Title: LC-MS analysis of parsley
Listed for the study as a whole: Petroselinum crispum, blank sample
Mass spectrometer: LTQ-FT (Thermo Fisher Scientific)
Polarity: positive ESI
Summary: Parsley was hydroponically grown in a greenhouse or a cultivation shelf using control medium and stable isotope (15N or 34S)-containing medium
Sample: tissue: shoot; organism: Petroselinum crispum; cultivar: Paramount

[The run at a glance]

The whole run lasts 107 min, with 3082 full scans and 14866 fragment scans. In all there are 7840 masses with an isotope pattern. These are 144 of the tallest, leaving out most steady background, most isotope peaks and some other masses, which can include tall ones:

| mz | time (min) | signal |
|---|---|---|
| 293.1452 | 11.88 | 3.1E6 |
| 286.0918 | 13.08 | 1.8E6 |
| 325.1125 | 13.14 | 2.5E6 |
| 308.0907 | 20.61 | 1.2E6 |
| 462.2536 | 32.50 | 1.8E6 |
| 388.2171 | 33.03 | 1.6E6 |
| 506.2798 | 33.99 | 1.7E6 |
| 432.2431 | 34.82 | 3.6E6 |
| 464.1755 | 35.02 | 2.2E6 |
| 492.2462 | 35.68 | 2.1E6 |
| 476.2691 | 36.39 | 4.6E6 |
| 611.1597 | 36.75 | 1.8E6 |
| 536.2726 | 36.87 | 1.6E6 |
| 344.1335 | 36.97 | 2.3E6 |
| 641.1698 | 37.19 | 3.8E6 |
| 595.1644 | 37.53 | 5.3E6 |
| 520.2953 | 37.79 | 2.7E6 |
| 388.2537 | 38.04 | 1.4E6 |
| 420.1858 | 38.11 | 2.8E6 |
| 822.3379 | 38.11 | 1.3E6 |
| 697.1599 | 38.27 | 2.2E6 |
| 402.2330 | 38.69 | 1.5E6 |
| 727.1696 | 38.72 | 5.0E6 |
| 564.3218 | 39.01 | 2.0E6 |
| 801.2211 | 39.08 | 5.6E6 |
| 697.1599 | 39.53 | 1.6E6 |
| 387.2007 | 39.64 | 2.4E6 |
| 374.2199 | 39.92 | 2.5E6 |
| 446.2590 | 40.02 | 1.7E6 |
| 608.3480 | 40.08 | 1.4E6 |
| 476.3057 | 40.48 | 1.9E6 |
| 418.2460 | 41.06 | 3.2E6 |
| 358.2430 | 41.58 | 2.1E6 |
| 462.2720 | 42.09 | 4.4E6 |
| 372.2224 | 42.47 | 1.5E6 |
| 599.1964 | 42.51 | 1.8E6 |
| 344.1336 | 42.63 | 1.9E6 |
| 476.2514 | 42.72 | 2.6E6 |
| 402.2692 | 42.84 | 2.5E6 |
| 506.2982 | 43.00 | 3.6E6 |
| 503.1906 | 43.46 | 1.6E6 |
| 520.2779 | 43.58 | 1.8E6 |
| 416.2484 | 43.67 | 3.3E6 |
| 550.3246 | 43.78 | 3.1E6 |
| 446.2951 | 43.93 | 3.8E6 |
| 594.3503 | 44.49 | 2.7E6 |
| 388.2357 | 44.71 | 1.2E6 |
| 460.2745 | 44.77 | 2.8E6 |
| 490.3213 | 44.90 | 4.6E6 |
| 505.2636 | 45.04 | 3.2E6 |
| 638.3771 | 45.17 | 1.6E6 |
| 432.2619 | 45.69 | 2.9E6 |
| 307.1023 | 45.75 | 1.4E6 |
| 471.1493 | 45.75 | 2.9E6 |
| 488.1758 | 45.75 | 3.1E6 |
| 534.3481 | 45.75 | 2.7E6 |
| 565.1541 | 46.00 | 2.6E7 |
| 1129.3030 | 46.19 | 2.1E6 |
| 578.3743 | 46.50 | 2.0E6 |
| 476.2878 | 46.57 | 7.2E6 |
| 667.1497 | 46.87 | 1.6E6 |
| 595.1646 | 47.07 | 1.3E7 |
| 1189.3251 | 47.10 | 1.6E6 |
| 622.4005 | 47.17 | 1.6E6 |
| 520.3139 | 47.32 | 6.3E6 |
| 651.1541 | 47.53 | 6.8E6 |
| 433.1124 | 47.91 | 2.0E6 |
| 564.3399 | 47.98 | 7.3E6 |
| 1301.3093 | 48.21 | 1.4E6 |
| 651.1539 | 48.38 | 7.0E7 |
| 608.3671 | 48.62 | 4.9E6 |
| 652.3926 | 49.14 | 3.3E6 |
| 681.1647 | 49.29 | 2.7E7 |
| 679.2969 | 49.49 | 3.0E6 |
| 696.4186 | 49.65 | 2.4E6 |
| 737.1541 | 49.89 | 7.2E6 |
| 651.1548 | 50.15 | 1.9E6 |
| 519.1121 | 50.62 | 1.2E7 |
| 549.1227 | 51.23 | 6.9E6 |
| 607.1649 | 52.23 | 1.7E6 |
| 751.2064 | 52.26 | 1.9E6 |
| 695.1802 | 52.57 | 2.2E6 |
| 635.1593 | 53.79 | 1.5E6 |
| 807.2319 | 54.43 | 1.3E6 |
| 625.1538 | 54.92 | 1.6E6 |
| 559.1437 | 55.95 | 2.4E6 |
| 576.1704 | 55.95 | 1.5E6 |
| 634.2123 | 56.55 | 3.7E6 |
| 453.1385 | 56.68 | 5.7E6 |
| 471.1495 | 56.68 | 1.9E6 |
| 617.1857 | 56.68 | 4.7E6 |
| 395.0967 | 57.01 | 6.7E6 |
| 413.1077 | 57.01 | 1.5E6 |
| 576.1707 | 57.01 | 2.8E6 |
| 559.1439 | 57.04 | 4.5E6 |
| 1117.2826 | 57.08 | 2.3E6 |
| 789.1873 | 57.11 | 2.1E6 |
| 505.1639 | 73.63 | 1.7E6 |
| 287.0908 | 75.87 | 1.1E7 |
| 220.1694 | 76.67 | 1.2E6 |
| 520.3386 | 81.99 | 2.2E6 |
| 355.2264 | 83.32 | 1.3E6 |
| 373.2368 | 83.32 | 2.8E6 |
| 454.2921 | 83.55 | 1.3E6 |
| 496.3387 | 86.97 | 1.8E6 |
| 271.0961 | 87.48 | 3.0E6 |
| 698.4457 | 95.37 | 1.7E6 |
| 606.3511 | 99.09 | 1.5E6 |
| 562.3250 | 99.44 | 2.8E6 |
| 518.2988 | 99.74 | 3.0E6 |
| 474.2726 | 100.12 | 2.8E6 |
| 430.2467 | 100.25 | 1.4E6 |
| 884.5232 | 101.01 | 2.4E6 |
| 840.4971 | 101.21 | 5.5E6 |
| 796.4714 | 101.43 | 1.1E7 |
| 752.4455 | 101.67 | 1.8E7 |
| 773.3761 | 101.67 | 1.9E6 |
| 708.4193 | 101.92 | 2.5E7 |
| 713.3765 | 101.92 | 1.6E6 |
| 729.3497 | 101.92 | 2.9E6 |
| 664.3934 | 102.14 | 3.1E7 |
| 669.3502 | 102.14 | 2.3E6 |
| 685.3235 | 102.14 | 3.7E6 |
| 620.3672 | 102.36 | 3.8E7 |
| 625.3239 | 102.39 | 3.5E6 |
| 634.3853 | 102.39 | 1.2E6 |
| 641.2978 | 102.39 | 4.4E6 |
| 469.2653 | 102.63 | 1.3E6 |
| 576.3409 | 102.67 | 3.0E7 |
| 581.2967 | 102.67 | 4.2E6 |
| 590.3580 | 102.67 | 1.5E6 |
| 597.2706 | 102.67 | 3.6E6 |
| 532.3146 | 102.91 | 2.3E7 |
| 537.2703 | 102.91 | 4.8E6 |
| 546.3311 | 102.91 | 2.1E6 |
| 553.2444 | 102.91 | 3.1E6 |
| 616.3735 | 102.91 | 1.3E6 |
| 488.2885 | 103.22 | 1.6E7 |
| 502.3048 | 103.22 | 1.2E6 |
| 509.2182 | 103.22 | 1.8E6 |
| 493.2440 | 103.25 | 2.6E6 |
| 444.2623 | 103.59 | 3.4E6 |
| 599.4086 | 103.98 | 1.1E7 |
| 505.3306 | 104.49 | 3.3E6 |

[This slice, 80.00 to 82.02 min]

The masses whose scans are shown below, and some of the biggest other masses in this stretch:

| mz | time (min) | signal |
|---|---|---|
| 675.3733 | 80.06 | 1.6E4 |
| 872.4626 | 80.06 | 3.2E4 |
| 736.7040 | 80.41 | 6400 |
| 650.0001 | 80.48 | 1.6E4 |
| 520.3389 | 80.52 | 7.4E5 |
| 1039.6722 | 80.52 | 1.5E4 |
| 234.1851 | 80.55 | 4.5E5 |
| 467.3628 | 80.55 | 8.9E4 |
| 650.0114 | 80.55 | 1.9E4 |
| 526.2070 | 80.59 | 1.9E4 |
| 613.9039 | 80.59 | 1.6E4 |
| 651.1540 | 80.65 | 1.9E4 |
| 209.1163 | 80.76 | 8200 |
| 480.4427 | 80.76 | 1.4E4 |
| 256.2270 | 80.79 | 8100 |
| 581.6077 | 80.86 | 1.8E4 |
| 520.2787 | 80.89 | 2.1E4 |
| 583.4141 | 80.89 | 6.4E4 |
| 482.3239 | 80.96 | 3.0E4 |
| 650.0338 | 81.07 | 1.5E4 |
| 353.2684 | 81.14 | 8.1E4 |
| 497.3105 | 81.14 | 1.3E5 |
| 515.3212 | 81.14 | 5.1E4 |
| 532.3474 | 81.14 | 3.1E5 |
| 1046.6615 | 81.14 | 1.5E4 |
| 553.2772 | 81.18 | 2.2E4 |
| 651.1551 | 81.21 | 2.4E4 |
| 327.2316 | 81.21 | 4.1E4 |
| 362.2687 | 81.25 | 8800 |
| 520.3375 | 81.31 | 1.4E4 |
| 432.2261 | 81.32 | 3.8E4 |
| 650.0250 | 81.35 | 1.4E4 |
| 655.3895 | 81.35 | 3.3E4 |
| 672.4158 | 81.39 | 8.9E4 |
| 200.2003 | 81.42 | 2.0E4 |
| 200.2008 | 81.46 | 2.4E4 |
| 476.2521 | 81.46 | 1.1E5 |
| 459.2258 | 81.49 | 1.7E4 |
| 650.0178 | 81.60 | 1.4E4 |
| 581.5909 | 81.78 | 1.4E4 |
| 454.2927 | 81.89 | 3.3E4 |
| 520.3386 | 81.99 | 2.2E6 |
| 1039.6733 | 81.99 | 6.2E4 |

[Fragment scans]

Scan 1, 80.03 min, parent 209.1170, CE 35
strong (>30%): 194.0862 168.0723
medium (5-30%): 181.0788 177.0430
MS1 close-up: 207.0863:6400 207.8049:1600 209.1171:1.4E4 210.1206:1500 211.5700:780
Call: Tentative composition C12H17O3+. Some main peaks are unassigned, so the spectrum may be mixed.

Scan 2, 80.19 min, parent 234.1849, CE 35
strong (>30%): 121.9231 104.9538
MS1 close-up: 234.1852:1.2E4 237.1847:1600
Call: Tentative composition C15H24NO+. Some main peaks are unassigned, so the spectrum may be mixed.

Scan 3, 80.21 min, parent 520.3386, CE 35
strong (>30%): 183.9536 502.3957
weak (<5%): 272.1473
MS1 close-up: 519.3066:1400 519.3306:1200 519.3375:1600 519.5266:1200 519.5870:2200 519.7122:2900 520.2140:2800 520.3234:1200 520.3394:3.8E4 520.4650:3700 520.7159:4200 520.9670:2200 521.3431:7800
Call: Tentative composition C26H51NO7P+. Some main peaks are unassigned, so the spectrum may be mixed.

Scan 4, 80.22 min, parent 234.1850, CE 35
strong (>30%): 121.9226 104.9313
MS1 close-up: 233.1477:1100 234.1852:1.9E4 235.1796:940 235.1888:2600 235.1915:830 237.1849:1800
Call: Tentative composition C15H24NO+. A better scan would help confirm this. Some main peaks are unassigned, so the spectrum may be mixed.

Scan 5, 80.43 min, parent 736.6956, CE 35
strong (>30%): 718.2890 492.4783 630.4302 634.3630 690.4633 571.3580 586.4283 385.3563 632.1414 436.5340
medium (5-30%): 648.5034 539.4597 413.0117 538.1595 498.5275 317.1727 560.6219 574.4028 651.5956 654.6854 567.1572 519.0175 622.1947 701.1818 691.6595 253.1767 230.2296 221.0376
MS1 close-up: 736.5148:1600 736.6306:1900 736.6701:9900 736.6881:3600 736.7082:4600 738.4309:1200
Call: Tentative composition C50H90NO2+. Some main peaks are unassigned, so the spectrum may be mixed.

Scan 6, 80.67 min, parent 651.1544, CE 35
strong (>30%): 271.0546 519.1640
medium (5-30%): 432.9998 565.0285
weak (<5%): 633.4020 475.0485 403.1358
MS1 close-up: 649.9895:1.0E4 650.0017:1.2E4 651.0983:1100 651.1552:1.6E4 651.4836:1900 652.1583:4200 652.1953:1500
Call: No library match. Formula candidates: C23H32N4O16P+ 0.13.

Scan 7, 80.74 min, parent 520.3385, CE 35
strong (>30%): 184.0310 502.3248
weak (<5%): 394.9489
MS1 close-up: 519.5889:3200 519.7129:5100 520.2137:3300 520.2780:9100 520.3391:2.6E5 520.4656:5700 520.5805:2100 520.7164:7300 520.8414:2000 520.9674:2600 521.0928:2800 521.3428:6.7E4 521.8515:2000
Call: Tentative composition C26H51NO7P+. A better scan would help confirm this.

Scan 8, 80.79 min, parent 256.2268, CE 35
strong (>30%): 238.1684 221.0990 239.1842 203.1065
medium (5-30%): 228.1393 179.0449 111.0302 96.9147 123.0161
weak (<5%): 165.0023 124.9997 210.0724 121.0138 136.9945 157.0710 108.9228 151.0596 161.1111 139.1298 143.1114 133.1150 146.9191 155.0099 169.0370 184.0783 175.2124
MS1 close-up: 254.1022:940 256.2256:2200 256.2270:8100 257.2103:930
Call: Tentative composition C15H30NO2+. Some main peaks are unassigned, so the spectrum may be mixed.

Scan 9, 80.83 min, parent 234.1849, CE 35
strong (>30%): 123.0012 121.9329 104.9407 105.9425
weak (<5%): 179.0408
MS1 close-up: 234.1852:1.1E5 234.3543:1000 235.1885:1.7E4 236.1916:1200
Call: Tentative composition C15H24NO+. Some main peaks are unassigned, so the spectrum may be mixed.

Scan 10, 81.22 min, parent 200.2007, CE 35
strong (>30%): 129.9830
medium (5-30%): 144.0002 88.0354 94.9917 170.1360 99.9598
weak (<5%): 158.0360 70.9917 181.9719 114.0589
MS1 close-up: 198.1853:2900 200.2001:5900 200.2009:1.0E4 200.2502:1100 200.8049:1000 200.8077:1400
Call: Tentative composition C12H26NO+. Some main peaks are unassigned, so the spectrum may be mixed.

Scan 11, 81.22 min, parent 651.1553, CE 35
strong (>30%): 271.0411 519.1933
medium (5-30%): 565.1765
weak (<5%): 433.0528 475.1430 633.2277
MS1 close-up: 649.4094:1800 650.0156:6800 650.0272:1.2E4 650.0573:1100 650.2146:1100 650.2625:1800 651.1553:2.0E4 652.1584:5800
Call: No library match. Formula candidates: C37H26F3N2O4S+ 0.33.

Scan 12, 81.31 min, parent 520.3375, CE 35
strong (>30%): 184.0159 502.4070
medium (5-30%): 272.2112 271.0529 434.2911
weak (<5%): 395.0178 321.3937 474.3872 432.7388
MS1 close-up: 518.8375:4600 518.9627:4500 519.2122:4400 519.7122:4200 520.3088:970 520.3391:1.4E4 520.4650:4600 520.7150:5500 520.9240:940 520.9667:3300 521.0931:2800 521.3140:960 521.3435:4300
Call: Tentative composition C26H51NO7P+. A better scan would help confirm this. The spectrum may be mixed.

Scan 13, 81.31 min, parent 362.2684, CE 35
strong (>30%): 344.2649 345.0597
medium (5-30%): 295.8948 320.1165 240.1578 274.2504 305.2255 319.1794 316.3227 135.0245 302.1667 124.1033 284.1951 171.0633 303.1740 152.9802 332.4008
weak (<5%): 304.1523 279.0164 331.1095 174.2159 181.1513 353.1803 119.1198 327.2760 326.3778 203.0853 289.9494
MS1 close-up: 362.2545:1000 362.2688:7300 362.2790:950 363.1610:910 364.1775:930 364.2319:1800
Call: Tentative composition C22H36NO3+. Some main peaks are unassigned, so the spectrum may be mixed.

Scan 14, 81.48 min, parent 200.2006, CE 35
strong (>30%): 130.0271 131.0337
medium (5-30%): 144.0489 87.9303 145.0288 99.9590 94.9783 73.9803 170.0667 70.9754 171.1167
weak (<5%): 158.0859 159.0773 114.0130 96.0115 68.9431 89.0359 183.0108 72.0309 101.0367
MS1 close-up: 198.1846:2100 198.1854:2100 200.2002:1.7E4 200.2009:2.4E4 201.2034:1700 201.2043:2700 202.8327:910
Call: Tentative composition C12H26NO+. Some main peaks are unassigned, so the spectrum may be mixed.

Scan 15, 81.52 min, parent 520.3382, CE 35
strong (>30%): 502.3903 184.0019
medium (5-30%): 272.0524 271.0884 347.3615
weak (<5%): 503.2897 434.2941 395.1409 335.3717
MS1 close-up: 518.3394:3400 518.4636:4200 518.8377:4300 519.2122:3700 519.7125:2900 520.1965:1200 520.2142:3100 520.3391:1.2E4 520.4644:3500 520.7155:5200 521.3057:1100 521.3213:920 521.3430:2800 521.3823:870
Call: Tentative composition C26H51NO7P+. A better scan would help confirm this. Some main peaks are unassigned, so the spectrum may be mixed. The spectrum may be mixed.

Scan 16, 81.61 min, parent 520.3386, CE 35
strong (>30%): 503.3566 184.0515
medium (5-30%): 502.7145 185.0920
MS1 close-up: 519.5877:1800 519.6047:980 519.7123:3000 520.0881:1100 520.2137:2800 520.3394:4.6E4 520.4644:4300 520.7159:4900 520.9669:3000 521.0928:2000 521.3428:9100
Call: Tentative composition C26H51NO7P+. A better scan would help confirm this. Some main peaks are unassigned, so the spectrum may be mixed.

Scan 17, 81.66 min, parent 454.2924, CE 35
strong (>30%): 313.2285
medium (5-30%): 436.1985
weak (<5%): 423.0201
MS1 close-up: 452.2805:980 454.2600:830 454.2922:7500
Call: A weak lead: LPA 18:1, C21H41O7P, [M+NH4]+.

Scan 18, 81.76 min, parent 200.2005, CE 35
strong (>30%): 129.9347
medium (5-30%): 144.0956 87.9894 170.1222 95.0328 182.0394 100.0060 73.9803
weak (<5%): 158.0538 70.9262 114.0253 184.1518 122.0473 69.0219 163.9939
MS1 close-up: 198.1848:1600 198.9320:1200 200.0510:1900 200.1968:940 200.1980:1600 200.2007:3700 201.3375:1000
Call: Tentative composition C12H26NO+. Some main peaks are unassigned, so the spectrum may be mixed. The spectrum may be mixed.

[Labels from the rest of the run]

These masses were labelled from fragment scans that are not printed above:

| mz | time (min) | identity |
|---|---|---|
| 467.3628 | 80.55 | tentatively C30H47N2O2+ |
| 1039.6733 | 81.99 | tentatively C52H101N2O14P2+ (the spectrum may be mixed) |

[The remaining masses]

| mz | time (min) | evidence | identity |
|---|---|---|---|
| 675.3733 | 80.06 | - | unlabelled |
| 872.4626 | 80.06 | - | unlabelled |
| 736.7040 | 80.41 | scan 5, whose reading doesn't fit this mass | unlabelled |
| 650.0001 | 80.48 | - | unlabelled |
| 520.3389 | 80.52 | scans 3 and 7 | tentatively C26H51NO7P+ (the spectrum may be mixed) |
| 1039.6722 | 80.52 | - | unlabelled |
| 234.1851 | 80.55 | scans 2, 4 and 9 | tentatively C15H24NO+ (the spectrum may be mixed) |
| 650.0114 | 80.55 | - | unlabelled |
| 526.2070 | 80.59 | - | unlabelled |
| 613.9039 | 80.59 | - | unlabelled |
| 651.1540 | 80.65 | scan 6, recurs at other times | unlabelled (perhaps background, or a peak's tail) |
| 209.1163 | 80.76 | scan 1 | tentatively C12H17O3+ (the spectrum may be mixed) |
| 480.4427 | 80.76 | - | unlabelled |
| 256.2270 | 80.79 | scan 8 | tentatively C15H30NO2+ (the spectrum may be mixed) |
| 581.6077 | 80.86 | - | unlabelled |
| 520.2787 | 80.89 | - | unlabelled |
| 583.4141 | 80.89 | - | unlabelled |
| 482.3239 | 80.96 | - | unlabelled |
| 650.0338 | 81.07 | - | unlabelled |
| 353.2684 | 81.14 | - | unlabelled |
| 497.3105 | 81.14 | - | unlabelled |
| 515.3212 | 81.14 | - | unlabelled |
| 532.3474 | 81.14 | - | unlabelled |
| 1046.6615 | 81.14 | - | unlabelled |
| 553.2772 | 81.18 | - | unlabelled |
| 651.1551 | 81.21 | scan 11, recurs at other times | unlabelled (perhaps background, or a peak's tail) |
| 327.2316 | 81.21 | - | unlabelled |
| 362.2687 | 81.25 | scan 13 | tentatively C22H36NO3+ (the spectrum may be mixed) |
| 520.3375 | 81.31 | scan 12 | tentatively C26H51NO7P+ (the spectrum may be mixed) |
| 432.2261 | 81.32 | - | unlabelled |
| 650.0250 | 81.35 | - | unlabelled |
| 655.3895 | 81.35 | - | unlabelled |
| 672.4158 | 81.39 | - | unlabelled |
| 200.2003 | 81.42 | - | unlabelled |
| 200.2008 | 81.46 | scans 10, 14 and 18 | tentatively C12H26NO+ (the spectrum may be mixed) |
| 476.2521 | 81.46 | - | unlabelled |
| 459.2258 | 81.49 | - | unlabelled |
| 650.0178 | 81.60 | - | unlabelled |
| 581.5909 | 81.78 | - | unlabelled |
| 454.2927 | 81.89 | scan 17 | tentatively LPA 18:1, C21H41O7P [M+NH4]+ |
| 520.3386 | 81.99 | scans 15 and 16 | tentatively C26H51NO7P+ (the spectrum may be mixed) |